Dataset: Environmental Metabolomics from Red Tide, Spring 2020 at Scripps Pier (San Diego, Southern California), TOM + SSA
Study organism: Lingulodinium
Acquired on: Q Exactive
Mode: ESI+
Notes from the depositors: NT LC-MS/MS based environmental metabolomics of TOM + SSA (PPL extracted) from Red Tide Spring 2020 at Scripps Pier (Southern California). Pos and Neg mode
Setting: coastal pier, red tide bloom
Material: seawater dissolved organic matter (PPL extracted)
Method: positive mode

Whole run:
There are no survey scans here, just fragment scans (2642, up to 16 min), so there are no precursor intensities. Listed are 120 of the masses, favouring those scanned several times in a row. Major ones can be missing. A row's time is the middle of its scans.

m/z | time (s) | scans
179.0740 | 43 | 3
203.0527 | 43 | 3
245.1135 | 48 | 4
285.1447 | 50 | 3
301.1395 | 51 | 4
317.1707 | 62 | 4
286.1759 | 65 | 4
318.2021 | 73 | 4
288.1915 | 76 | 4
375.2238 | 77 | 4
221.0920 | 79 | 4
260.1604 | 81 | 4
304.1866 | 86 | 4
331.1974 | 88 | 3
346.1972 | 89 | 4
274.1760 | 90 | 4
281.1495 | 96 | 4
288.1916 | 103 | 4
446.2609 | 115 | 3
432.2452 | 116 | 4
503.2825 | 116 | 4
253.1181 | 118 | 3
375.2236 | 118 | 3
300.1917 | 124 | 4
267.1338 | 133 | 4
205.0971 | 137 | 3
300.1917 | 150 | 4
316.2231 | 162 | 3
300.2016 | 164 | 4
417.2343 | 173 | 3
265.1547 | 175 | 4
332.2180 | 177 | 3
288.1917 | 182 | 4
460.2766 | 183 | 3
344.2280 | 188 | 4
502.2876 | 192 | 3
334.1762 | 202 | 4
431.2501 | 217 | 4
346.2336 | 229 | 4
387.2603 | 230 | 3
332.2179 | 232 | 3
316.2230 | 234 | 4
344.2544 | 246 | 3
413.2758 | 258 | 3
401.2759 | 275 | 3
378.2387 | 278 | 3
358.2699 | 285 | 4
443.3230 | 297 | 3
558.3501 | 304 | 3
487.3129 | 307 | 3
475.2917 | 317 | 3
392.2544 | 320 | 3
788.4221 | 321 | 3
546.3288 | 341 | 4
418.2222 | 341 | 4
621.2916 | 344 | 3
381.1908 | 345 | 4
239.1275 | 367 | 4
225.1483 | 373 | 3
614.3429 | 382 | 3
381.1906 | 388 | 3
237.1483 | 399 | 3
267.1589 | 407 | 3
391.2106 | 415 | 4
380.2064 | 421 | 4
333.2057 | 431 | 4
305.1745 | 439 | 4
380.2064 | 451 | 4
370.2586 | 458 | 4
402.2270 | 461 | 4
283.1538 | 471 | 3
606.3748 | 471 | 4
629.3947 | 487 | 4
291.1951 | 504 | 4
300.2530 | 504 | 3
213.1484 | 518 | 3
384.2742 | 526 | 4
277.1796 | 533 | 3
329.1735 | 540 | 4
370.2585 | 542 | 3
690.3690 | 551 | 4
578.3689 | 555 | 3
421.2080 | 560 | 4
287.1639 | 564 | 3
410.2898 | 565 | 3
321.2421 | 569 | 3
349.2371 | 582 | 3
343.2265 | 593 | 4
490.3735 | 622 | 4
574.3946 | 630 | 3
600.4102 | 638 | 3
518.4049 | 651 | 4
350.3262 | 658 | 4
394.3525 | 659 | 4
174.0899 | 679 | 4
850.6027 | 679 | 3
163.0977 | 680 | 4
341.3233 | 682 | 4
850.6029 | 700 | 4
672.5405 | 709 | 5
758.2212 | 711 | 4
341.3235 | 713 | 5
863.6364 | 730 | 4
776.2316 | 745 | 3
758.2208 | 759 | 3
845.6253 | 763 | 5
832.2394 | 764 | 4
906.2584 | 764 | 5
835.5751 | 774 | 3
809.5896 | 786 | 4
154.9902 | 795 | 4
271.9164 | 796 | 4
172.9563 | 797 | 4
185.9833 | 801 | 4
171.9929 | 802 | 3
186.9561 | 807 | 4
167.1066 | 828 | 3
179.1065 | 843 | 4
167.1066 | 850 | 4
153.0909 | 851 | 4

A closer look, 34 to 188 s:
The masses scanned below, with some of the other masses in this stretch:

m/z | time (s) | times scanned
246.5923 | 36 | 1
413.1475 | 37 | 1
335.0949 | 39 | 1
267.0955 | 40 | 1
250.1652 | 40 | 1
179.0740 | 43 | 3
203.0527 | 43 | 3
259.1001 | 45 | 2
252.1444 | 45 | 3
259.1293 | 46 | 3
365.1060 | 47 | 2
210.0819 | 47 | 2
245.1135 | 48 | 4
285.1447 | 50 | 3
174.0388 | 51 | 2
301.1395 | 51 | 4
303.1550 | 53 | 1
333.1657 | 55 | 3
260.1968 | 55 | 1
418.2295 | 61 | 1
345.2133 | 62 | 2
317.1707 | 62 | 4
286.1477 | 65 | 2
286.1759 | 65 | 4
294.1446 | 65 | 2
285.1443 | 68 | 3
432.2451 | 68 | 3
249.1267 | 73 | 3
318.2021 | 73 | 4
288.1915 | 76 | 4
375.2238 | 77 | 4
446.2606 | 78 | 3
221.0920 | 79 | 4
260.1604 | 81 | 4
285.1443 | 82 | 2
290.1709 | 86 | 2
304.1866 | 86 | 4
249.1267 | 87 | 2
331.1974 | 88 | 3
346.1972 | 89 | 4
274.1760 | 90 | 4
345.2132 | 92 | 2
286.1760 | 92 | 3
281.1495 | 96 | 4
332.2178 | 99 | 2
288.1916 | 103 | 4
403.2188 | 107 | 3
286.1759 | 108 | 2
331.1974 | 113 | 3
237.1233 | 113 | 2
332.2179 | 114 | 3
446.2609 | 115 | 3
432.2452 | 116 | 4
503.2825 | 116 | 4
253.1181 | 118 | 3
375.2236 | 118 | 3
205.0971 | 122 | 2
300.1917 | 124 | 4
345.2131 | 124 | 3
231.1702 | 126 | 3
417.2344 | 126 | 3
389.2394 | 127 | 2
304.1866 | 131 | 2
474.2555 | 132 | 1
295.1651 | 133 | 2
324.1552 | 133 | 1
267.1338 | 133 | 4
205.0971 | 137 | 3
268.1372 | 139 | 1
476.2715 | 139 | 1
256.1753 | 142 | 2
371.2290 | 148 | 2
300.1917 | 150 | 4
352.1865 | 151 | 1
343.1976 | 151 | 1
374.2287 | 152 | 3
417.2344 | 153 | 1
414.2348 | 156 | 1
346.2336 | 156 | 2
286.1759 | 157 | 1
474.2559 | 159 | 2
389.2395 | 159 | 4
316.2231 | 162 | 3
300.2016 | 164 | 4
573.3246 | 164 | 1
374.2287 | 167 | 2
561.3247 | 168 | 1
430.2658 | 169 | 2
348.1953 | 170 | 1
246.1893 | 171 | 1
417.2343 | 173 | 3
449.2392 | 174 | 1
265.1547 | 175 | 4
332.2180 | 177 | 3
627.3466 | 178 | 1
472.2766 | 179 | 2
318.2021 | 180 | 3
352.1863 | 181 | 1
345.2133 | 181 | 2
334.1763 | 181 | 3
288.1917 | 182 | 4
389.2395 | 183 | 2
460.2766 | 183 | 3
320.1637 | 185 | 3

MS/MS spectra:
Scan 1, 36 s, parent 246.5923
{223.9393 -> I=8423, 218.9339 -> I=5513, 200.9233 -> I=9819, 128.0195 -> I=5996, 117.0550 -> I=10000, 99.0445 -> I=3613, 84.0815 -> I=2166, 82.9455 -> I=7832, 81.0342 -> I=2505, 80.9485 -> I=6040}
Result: Not annotated.

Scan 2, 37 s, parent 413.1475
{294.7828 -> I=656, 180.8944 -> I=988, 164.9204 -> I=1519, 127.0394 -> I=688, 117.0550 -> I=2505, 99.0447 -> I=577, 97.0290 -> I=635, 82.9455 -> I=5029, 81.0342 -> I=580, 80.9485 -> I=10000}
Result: Low-mass fragments fit 127.0394 C6H7O3+, 117.0550 C5H9O3+.

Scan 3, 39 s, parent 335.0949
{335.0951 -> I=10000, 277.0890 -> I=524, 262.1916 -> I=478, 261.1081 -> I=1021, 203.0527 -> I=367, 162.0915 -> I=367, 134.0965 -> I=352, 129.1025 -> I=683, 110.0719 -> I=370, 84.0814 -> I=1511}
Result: Mass differences fit C5H8O4 to 203.0527. Low-mass fragments fit 134.0965 C9H12N+, 129.1025 C6H13N2O+.

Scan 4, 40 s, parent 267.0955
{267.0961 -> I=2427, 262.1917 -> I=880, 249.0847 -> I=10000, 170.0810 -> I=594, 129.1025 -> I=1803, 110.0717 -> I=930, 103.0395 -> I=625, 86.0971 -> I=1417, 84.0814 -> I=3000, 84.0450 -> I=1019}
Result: Tentative composition C10H16N2NaO5+.
Chance of each structure for C10H16N2O5 [M+Na]+: Palythine, COC1=C(NCC(=O)O)CC(O)(CO)CC1=N: 0.15 | none of these: 0.85
Peak formulas, by exact mass: 84.0450 = C4H6NO+ | 84.0814 = C5H10N+ | 86.0971 = C5H12N+ | 103.0395 = C4H7O3+ | 129.1025 = C6H13N2O+ | 170.0810 = C8H12NO3+ | 249.0847 = C10H14N2NaO4+ | 267.0961 = C10H16N2NaO5+ (precursor)

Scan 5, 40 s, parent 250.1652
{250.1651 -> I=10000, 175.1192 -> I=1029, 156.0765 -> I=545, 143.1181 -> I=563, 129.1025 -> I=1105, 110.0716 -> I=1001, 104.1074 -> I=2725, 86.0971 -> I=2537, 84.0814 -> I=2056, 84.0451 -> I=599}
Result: Mass differences fit C6H10O4 to 104.1074. Low-mass fragments fit 143.1181 C7H15N2O+, 129.1025 C6H13N2O+, 110.0716 C5H8N3+, 104.1074 C5H14NO+.

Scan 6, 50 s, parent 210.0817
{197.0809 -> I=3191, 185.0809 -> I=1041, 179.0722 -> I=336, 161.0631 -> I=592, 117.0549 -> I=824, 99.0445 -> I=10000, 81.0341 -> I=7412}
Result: Low-mass fragments fit 117.0549 C5H9O3+.

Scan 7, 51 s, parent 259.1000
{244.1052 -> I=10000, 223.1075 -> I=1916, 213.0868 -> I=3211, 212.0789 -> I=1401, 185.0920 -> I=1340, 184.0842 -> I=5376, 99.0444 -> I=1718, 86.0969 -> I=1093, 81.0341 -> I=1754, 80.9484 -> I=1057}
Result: Low-mass fragments fit 99.0444 C5H7O2+.

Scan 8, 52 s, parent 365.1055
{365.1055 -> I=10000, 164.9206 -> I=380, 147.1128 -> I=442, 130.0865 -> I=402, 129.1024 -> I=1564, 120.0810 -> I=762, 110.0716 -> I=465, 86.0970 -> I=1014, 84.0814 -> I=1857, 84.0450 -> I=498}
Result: Low-mass fragments fit 147.1128 C6H15N2O2+, 130.0865 C6H12NO2+, 129.1024 C6H13N2O+, 110.0716 C5H8N3+.

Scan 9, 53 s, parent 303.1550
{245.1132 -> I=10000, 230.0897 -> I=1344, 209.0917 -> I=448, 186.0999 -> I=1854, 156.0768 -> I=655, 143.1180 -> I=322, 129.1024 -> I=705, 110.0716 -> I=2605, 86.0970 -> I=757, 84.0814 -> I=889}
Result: Tentative composition C13H23N2O6+.
Chance of each structure for C13H22N2O6 [M+H]+: Palythinol, COC1=C(NCC(=O)O)CC(O)(CO)CC1=NC(C)CO: 0.45 | none of these: 0.55
Peak formulas, by exact mass: 84.0814 = C5H10N+ | 86.0970 = C5H12N+ | 129.1024 = C6H13N2O+ | 209.0917 = C10H13N2O3+ | 230.0897 = C9H14N2O5+• | 245.1132 = C10H17N2O5+

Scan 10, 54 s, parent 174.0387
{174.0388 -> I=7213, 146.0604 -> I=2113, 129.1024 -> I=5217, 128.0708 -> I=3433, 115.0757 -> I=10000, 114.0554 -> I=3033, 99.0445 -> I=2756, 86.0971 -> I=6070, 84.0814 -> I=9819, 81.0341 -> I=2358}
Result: Tentative composition C5H5N5NaO+. This ion alone may not settle the call.

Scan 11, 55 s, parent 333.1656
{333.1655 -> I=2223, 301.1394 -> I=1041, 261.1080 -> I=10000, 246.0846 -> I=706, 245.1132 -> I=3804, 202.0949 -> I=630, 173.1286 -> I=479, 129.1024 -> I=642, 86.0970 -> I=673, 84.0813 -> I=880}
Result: Mass differences fit CH4O to 301.1394. Formula candidates: C14H25N2O7+ 0.52. Top candidate: [M+H]+ of C14H24N2O7. Assuming C14H25N2O7+: assigned ions: 301.1394 C13H21N2O6+, 261.1080 C10H17N2O6+, 245.1132 C10H17N2O5+, 173.1286 C8H17N2O2+, 129.1024 C6H13N2O+, 86.0970 C5H12N+, 84.0813 C5H10N+.

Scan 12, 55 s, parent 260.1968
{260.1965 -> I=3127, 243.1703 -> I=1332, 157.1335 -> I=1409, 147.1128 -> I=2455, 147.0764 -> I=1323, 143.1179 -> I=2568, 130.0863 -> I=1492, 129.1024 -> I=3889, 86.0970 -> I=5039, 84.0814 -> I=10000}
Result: [M+H]+ of C12H25N3O3; a weak lead is H-Lys-Leu-OH, CC(C)CC(NC(=O)C(N)CCCCN)C(=O)O or something close to it. Likely class: Carboxylic acids and derivatives.
Peak formulas, by exact mass: 84.0814 = C5H10N+ | 86.0970 = C5H12N+ | 129.1024 = C6H13N2O+ | 130.0863 = C6H12NO2+ | 143.1179 = C7H15N2O+ | 147.0764 = C5H11N2O3+ | 147.1128 = C6H15N2O2+ | 157.1335 = C8H17N2O+ | 243.1703 = C12H23N2O3+ | 260.1965 = C12H26N3O3+ (precursor)

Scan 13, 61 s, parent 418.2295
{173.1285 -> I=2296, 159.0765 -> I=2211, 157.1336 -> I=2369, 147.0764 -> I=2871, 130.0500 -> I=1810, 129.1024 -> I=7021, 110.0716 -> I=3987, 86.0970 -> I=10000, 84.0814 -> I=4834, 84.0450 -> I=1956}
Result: Low-mass fragments fit 173.1285 C8H17N2O2+, 159.0765 C6H11N2O3+, 157.1336 C8H17N2O+, 147.0764 C5H11N2O3+, 130.0500 C5H8NO3+, 129.1024 C6H13N2O+, 110.0716 C5H8N3+, 86.0970 C5H12N+.

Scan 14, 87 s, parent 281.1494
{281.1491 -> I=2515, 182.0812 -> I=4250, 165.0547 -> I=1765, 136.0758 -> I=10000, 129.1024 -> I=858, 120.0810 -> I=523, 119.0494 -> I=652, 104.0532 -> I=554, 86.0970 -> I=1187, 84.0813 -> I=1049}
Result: C14H21N2O4+; most likely C14H20N2O4 as [M+H]+. No structure assigned. Likely class: Carboxylic acids and derivatives.
Chance of each structure for C14H20N2O4 [M+H]+: Val-Tyr, CC(C)C(N)C(=O)NC(Cc1ccc(O)cc1)C(=O)O: 0.13 | 2-(5-aminopentanoylamino)-3-(4-hydroxyphenyl)propanoic acid, NCCCCC(=O)NC(Cc1ccc(O)cc1)C(=O)O: 0.09 | Tyrosyl-Valine, CC(C)C(NC(=O)C(N)Cc1ccc(O)cc1)C(=O)O: 0.06 | none of these: 0.72
Peak formulas, by exact mass: 84.0813 = C5H10N+ | 86.0970 = C5H12N+ | 119.0494 = C8H7O+ | 129.1024 = C6H13N2O+ | 136.0758 = C8H10NO+ | 165.0547 = C9H9O3+ | 182.0812 = C9H12NO3+ | 281.1491 = C14H21N2O4+ (precursor)

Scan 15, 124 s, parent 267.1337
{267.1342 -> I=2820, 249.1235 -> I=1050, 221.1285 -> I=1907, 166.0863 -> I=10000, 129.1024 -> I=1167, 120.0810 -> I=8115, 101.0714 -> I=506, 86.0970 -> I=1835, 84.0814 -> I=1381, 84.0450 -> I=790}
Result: Likely H-Thr-Phe-OH, CC(O)C(N)C(=O)NC(Cc1ccccc1)C(=O)O or a close isomer (C13H18N2O4, [M+H]+). Likely class: Carboxylic acids and derivatives.
Peak formulas, by exact mass: 84.0450 = C4H6NO+ | 84.0814 = C5H10N+ | 86.0970 = C5H12N+ | 101.0714 = C4H9N2O+ | 129.1024 = C6H13N2O+ | 166.0863 = C9H12NO2+ | 221.1285 = C12H17N2O2+ | 249.1235 = C13H17N2O3+ | 267.1342 = C13H19N2O4+ (precursor)

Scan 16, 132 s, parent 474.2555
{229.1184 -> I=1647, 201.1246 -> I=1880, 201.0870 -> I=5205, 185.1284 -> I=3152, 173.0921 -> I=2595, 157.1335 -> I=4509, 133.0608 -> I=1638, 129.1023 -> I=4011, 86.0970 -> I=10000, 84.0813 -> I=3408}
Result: Low-mass fragments fit 173.0921 C7H13N2O3+, 157.1335 C8H17N2O+, 129.1023 C6H13N2O+, 86.0970 C5H12N+. Formula candidates: C20H36N5O8+ 0.15.

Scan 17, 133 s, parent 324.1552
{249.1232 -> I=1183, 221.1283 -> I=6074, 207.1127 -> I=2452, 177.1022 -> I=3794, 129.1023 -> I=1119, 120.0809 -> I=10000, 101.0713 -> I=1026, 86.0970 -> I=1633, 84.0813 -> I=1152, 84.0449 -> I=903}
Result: [M+H]+ of C15H21N3O5; a weak lead is Thr-Phe-Gly, CC(O)C(N)C(=O)NC(Cc1ccccc1)C(=O)NCC(=O)O or something close to it. A better scan would help confirm this.
Peak formulas, by exact mass: 84.0449 = C4H6NO+ | 84.0813 = C5H10N+ | 86.0970 = C5H12N+ | 101.0713 = C4H9N2O+ | 129.1023 = C6H13N2O+ | 177.1022 = C10H13N2O+ | 207.1127 = C11H15N2O2+ | 221.1283 = C12H17N2O2+ | 249.1232 = C13H17N2O3+

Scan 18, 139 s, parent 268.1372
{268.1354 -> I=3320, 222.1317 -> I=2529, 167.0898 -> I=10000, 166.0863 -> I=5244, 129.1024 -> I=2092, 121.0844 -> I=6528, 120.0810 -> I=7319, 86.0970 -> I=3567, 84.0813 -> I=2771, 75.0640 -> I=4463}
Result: Ion formula C13H19N2O4+; adduct and structure open. What was isolated is the M+1 isotope of that ion.

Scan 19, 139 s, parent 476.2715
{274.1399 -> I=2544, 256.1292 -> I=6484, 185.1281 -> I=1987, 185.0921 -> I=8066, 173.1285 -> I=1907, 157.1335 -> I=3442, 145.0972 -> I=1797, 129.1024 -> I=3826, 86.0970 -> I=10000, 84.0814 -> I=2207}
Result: C20H38N5O8+; most likely C20H37N5O8 as [M+H]+. No structure assigned. Likely class: Polypeptides. A better scan would help confirm this.
Peak formulas, by exact mass: 84.0814 = C5H10N+ | 86.0970 = C5H12N+ | 129.1024 = C6H13N2O+ | 145.0972 = C6H13N2O2+ | 157.1335 = C8H17N2O+ | 173.1285 = C8H17N2O2+ | 185.0921 = C8H13N2O3+ | 185.1281 = C9H17N2O2+ | 256.1292 = C11H18N3O4+ | 274.1399 = C11H20N3O5+

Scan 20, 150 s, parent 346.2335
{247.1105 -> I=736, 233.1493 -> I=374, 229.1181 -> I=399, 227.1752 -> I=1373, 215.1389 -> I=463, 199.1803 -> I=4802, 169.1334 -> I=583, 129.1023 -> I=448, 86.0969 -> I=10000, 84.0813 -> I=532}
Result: C16H32N3O5+; most likely C16H31N3O5 as [M+H]+. No structure assigned.
Peak formulas, by exact mass: 84.0813 = C5H10N+ | 86.0969 = C5H12N+ | 129.1023 = C6H13N2O+ | 169.1334 = C9H17N2O+ | 199.1803 = C11H23N2O+ | 215.1389 = C10H19N2O3+ | 227.1752 = C12H23N2O2+

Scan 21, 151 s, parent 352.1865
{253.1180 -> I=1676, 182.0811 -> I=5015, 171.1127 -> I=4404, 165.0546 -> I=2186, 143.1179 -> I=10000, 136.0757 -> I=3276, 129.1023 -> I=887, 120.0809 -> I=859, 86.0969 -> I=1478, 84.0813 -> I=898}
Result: Level 3: related to the [M+H]+ ion of Ile-Tyr, CCC(C)C(N)C(=O)NC(Cc1ccc(O)cc1)C(=O)O, with +C2H3NO (+57.0215 Da). So [M+H]+ of C17H25N3O5. The link is tentative.
Peak formulas, by exact mass: 84.0813 = C5H10N+ | 86.0969 = C5H12N+ | 129.1023 = C6H13N2O+ | 136.0757 = C8H10NO+ | 143.1179 = C7H15N2O+ | 165.0546 = C9H9O3+ | 182.0811 = C9H12NO3+

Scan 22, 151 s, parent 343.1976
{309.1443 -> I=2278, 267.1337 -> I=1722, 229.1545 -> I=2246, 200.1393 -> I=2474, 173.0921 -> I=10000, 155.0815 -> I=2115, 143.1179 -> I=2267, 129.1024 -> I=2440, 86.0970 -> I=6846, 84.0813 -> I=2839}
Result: C15H27N4O5+; most likely C15H26N4O5 as [M+H]+. No structure assigned.
Peak formulas, by exact mass: 84.0813 = C5H10N+ | 86.0970 = C5H12N+ | 129.1024 = C6H13N2O+ | 143.1179 = C7H15N2O+ | 155.0815 = C7H11N2O2+ | 173.0921 = C7H13N2O3+ | 200.1393 = C9H18N3O2+ | 229.1545 = C11H21N2O3+ | 267.1337 = C13H19N2O4+

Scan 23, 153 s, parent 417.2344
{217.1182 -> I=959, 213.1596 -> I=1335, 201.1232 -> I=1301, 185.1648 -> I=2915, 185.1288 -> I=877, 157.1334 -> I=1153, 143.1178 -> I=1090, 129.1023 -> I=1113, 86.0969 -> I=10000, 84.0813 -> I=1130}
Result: C18H33N4O7+; most likely C18H32N4O7 as [M+H]+. No structure assigned.
Peak formulas, by exact mass: 84.0813 = C5H10N+ | 86.0969 = C5H12N+ | 129.1023 = C6H13N2O+ | 143.1178 = C7H15N2O+ | 157.1334 = C8H17N2O+ | 185.1288 = C9H17N2O2+ | 185.1648 = C10H21N2O+ | 201.1232 = C9H17N2O3+ | 213.1596 = C11H21N2O2+ | 217.1182 = C9H17N2O4+

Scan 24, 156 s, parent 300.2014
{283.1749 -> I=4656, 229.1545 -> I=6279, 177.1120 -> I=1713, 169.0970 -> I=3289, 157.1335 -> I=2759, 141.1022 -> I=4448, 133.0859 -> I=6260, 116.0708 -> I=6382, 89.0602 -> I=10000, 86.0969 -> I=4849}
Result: Ion formula C12H30NO7+; adduct and structure open. Likely class: Organooxygen compounds.
Peak formulas, by exact mass: 89.0602 = C4H9O2+ | 133.0859 = C6H13O3+ | 283.1749 = C12H27O7+

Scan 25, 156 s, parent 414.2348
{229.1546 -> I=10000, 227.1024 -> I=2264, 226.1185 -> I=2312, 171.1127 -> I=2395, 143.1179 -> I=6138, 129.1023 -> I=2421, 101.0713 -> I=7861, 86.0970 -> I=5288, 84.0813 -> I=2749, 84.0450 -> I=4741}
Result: C18H32N5O6+; most likely C18H31N5O6 as [M+H]+. No structure assigned.
Peak formulas, by exact mass: 84.0450 = C4H6NO+ | 84.0813 = C5H10N+ | 86.0970 = C5H12N+ | 101.0713 = C4H9N2O+ | 129.1023 = C6H13N2O+ | 143.1179 = C7H15N2O+ | 171.1127 = C8H15N2O2+ | 226.1185 = C10H16N3O3+ | 227.1024 = C10H15N2O4+ | 229.1546 = C11H21N2O3+

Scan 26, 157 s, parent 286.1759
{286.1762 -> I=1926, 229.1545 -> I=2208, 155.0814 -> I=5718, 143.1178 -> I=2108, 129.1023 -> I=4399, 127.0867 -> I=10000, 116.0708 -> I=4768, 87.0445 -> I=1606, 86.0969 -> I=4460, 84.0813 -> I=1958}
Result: C13H24N3O4+; most likely C13H23N3O4 as [M+H]+. No structure assigned. Likely class: Polypeptides.
Chance of each structure for C13H23N3O4 [M+H]+: Gly-Pro-Ile, CCC(C)C(NC(=O)C1CCCN1C(=O)CN)C(=O)O: 0.20 | Gly-Pro-Leu, CC(C)CC(NC(=O)C1CCCN1C(=O)CN)C(=O)O: 0.17 | none of these: 0.63
Peak formulas, by exact mass: 84.0813 = C5H10N+ | 86.0969 = C5H12N+ | 87.0445 = C4H7O2+ | 116.0708 = C5H10NO2+ | 127.0867 = C6H11N2O+ | 129.1023 = C6H13N2O+ | 143.1178 = C7H15N2O+ | 155.0814 = C7H11N2O2+ | 229.1545 = C11H21N2O3+ | 286.1762 = C13H24N3O4+ (precursor)

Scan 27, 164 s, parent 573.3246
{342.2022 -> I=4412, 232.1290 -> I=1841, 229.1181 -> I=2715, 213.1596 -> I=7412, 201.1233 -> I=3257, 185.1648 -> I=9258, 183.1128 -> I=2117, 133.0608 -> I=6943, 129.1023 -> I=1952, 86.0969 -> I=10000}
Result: C25H45N6O9+; most likely C25H44N6O9 as [M+H]+. No structure assigned. Likely class: Carboxylic acids and derivatives.
Peak formulas, by exact mass: 86.0969 = C5H12N+ | 129.1023 = C6H13N2O+ | 133.0608 = C4H9N2O3+ | 183.1128 = C9H15N2O2+ | 185.1648 = C10H21N2O+ | 201.1233 = C9H17N2O3+ | 213.1596 = C11H21N2O2+ | 229.1181 = C10H17N2O4+ | 232.1290 = C9H18N3O4+ | 342.2022 = C16H28N3O5+

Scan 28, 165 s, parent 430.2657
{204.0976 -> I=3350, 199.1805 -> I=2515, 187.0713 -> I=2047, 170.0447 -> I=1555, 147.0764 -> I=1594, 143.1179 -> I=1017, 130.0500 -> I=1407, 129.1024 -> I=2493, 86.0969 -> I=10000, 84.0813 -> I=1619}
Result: C19H36N5O6+; most likely C19H35N5O6 as [M+H]+. No structure assigned.
Peak formulas, by exact mass: 84.0813 = C5H10N+ | 86.0969 = C5H12N+ | 129.1024 = C6H13N2O+ | 130.0500 = C5H8NO3+ | 143.1179 = C7H15N2O+ | 147.0764 = C5H11N2O3+ | 170.0447 = C7H8NO4+ | 187.0713 = C7H11N2O4+ | 199.1805 = C11H23N2O+ | 204.0976 = C7H14N3O4+

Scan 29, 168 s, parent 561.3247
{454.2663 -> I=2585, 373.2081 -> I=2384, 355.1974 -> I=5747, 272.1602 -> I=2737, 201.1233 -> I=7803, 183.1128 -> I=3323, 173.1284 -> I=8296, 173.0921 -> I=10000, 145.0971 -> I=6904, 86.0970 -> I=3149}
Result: C24H45N6O9+; most likely C24H44N6O9 as [M+H]+. No structure assigned.
Peak formulas, by exact mass: 86.0970 = C5H12N+ | 145.0971 = C6H13N2O2+ | 173.0921 = C7H13N2O3+ | 173.1284 = C8H17N2O2+ | 183.1128 = C9H15N2O2+ | 201.1233 = C9H17N2O3+ | 272.1602 = C12H22N3O4+ | 373.2081 = C16H29N4O6+ | 454.2663 = C21H36N5O6+

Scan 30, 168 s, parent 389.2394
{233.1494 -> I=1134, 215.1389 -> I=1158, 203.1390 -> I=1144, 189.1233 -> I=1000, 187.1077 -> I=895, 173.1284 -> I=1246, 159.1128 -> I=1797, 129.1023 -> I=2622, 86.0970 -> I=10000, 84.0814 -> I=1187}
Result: C17H33N4O6+; most likely C17H32N4O6 as [M+H]+. No structure assigned.
Peak formulas, by exact mass: 84.0814 = C5H10N+ | 86.0970 = C5H12N+ | 129.1023 = C6H13N2O+ | 159.1128 = C7H15N2O2+ | 173.1284 = C8H17N2O2+ | 187.1077 = C8H15N2O3+ | 189.1233 = C8H17N2O3+ | 203.1390 = C9H19N2O3+ | 215.1389 = C10H19N2O3+ | 233.1494 = C10H21N2O4+

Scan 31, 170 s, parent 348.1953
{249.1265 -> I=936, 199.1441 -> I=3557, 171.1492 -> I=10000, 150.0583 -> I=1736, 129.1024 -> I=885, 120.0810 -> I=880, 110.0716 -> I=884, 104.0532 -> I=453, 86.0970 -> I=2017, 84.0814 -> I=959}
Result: C15H30N3O4S+; most likely C15H29N3O4S as [M+H]+. No structure assigned.
Chance of each structure for C15H29N3O4S [M+H]+: Val-Val-Met, CSCCC(NC(=O)C(NC(=O)C(N)C(C)C)C(C)C)C(=O)O: 0.49 | none of these: 0.51
Peak formulas, by exact mass: 84.0814 = C5H10N+ | 86.0970 = C5H12N+ | 104.0532 = C4H10NS+ | 110.0716 = C5H8N3+ | 129.1024 = C6H13N2O+ | 150.0583 = C5H12NO2S+ | 171.1492 = C9H19N2O+ | 199.1441 = C10H19N2O2+ | 249.1265 = C10H21N2O3S+

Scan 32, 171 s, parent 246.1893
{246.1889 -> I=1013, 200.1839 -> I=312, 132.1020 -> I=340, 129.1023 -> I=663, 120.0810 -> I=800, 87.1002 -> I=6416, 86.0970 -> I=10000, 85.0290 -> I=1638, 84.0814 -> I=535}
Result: Low-mass fragments fit 86.0970 C5H12N+.

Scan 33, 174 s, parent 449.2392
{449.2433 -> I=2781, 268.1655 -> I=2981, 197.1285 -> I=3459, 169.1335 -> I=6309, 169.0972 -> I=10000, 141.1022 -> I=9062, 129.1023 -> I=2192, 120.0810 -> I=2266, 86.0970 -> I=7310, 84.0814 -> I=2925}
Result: Low-mass fragments fit 169.1335 C9H17N2O+, 169.0972 C8H13N2O2+, 141.1022 C7H13N2O+, 129.1023 C6H13N2O+, 86.0970 C5H12N+. Formula candidates: C22H33N4O6+ 0.18.

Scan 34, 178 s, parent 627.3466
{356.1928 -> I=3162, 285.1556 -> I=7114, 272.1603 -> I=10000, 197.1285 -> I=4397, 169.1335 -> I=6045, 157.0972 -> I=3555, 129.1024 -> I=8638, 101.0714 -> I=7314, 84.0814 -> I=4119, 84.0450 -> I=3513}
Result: Low-mass fragments fit 169.1335 C9H17N2O+, 157.0972 C7H13N2O2+, 129.1024 C6H13N2O+, 101.0714 C4H9N2O+.

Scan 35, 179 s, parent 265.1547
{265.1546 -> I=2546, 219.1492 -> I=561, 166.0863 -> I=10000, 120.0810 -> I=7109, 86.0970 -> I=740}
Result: C14H21N2O3+; most likely C14H20N2O3 as [M+H]+. No structure assigned. Likely class: Carboxylic acids and derivatives.
Peak formulas, by exact mass: 86.0970 = C5H12N+ | 166.0863 = C9H12NO2+ | 219.1492 = C13H19N2O+ | 265.1546 = C14H21N2O3+ (precursor)

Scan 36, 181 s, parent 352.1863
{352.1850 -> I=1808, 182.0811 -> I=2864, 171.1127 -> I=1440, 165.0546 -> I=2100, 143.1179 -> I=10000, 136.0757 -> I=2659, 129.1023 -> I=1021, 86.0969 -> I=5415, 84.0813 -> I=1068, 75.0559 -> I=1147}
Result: C17H26N3O5+; most likely C17H25N3O5 as [M+H]+. No structure assigned.
Peak formulas, by exact mass: 75.0559 = C2H7N2O+ | 84.0813 = C5H10N+ | 86.0969 = C5H12N+ | 129.1023 = C6H13N2O+ | 136.0757 = C8H10NO+ | 143.1179 = C7H15N2O+ | 165.0546 = C9H9O3+ | 171.1127 = C8H15N2O2+ | 182.0811 = C9H12NO3+ | 352.1850 = C17H26N3O5+ (precursor)

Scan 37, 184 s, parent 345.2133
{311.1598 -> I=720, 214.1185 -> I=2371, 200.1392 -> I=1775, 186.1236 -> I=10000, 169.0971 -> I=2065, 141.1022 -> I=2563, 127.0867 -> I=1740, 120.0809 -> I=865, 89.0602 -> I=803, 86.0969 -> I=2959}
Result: C15H29N4O5+; most likely C15H28N4O5 as [M+H]+. No structure assigned.
Peak formulas, by exact mass: 86.0969 = C5H12N+ | 89.0602 = C4H9O2+ | 127.0867 = C6H11N2O+ | 141.1022 = C7H13N2O+ | 169.0971 = C8H13N2O2+ | 186.1236 = C8H16N3O2+ | 200.1392 = C9H18N3O2+ | 214.1185 = C9H16N3O3+

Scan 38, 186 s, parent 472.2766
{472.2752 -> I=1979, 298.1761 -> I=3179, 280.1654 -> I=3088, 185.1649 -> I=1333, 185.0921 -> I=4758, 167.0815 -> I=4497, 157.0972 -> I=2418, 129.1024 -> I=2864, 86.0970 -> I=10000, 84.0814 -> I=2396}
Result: C21H38N5O7+; most likely C21H37N5O7 as [M+H]+. No structure assigned. Likely class: Polypeptides.
Chance of each structure for C21H37N5O7 [M+H]+: CCC(C)C(NC(=O)C(CO)NC(=O)C1CCCN1)C(=O)NC(C(=O)NCC(=O)O)C(C)C (in silico): 0.10 | CC(C)CC(NC(=O)C(CO)NC(=O)C1CCCN1)C(=O)NC(C(=O)NCC(=O)O)C(C)C (in silico): 0.03 | none of these: 0.87
Peak formulas, by exact mass: 84.0814 = C5H10N+ | 86.0970 = C5H12N+ | 129.1024 = C6H13N2O+ | 157.0972 = C7H13N2O2+ | 167.0815 = C8H11N2O2+ | 185.0921 = C8H13N2O3+ | 185.1649 = C10H21N2O+ | 280.1654 = C14H22N3O3+ | 298.1761 = C14H24N3O4+ | 472.2752 = C21H38N5O7+ (precursor)

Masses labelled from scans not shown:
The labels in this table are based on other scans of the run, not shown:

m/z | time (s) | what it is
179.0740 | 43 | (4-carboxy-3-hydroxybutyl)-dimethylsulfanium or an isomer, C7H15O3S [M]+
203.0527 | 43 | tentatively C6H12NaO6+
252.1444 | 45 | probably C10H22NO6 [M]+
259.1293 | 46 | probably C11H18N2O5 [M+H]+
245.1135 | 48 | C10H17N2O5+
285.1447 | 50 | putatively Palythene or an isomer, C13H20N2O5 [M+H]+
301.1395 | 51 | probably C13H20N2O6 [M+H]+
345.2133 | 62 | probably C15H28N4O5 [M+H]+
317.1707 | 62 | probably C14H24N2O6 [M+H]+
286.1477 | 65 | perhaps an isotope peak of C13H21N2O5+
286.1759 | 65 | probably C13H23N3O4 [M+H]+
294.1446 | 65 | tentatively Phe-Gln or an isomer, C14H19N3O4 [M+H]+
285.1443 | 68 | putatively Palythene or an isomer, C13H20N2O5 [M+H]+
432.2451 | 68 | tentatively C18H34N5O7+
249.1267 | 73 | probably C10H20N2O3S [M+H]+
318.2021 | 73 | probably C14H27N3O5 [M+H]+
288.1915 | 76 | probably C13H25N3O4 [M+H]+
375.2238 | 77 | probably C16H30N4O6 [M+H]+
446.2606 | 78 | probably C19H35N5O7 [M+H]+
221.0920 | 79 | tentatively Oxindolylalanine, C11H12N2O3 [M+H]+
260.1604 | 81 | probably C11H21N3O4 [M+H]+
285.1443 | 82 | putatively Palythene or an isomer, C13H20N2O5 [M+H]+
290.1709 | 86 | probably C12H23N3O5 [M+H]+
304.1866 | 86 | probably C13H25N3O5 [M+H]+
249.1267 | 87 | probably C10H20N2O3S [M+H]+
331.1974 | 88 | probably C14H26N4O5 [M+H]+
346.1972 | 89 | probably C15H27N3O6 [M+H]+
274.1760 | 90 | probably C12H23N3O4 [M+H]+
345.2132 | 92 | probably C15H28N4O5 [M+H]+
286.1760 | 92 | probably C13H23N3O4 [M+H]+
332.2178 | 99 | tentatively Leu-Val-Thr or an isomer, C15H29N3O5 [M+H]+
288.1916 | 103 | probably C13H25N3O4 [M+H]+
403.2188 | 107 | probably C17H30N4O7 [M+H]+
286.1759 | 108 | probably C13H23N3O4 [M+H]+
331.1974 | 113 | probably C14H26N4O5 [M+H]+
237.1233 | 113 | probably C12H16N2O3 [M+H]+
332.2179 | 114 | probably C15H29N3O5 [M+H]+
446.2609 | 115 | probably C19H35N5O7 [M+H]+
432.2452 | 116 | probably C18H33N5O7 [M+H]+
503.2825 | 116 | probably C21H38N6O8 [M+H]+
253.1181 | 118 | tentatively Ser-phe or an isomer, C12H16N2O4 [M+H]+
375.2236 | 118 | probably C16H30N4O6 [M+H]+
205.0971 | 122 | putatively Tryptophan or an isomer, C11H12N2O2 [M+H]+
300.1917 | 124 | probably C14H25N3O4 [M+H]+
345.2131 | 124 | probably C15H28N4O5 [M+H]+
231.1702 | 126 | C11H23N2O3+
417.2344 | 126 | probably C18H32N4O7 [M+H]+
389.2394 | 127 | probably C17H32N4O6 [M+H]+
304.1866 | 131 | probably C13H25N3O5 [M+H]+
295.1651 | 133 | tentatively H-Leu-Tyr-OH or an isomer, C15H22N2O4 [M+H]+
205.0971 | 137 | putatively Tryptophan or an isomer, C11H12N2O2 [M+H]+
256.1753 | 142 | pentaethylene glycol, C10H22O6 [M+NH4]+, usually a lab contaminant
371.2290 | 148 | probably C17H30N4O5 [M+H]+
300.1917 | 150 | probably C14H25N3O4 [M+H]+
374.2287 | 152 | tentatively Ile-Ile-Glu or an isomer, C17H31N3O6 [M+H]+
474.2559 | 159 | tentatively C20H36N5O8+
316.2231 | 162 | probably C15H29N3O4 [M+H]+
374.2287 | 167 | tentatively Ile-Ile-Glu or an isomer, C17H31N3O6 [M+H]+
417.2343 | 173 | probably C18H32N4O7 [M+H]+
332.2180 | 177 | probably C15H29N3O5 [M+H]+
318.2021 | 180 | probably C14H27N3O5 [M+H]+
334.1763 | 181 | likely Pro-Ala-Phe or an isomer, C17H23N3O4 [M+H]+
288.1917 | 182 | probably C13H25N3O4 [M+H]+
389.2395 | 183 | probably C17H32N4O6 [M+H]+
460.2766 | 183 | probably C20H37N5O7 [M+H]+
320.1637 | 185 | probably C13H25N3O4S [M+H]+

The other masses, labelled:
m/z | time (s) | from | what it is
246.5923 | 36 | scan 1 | not assigned
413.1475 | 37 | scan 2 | not assigned
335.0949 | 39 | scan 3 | not assigned
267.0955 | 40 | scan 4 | tentatively C10H16N2NaO5+
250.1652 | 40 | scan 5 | not assigned
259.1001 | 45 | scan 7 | not assigned
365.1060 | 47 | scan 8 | not assigned
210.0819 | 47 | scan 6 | not assigned
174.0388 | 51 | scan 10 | tentatively C5H5N5NaO+
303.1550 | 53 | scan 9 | tentatively C13H23N2O6+
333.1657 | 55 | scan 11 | not assigned
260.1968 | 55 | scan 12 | tentatively H-Lys-Leu-OH or an isomer, C12H25N3O3 [M+H]+
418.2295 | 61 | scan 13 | not assigned
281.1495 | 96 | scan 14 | probably C14H20N2O4 [M+H]+
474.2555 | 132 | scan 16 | not assigned
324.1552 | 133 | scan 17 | tentatively Thr-Phe-Gly or an isomer, C15H21N3O5 [M+H]+
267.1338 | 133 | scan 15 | likely H-Thr-Phe-OH or an isomer, C13H18N2O4 [M+H]+
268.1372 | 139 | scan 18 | perhaps an isotope peak of C13H19N2O4+
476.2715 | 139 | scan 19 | probably C20H37N5O8 [M+H]+
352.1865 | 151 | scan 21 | probably C17H25N3O5 [M+H]+
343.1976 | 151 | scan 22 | probably C15H26N4O5 [M+H]+
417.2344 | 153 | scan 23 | probably C18H32N4O7 [M+H]+
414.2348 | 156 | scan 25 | probably C18H31N5O6 [M+H]+
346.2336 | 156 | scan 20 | probably C16H31N3O5 [M+H]+
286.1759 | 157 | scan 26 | probably C13H23N3O4 [M+H]+
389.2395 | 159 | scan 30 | probably C17H32N4O6 [M+H]+
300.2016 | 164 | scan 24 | C12H30NO7+, in a PEG-type series, so probably a contaminant
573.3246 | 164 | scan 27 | probably C25H44N6O9 [M+H]+
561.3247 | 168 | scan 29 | probably C24H44N6O9 [M+H]+
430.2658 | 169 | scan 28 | probably C19H35N5O6 [M+H]+
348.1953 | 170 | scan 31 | probably C15H29N3O4S [M+H]+
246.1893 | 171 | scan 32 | not assigned
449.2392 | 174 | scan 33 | not assigned
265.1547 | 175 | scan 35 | probably C14H20N2O3 [M+H]+
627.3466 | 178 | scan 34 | not assigned
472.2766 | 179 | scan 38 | probably C21H37N5O7 [M+H]+
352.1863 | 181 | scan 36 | probably C17H25N3O5 [M+H]+
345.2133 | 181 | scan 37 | probably C15H28N4O5 [M+H]+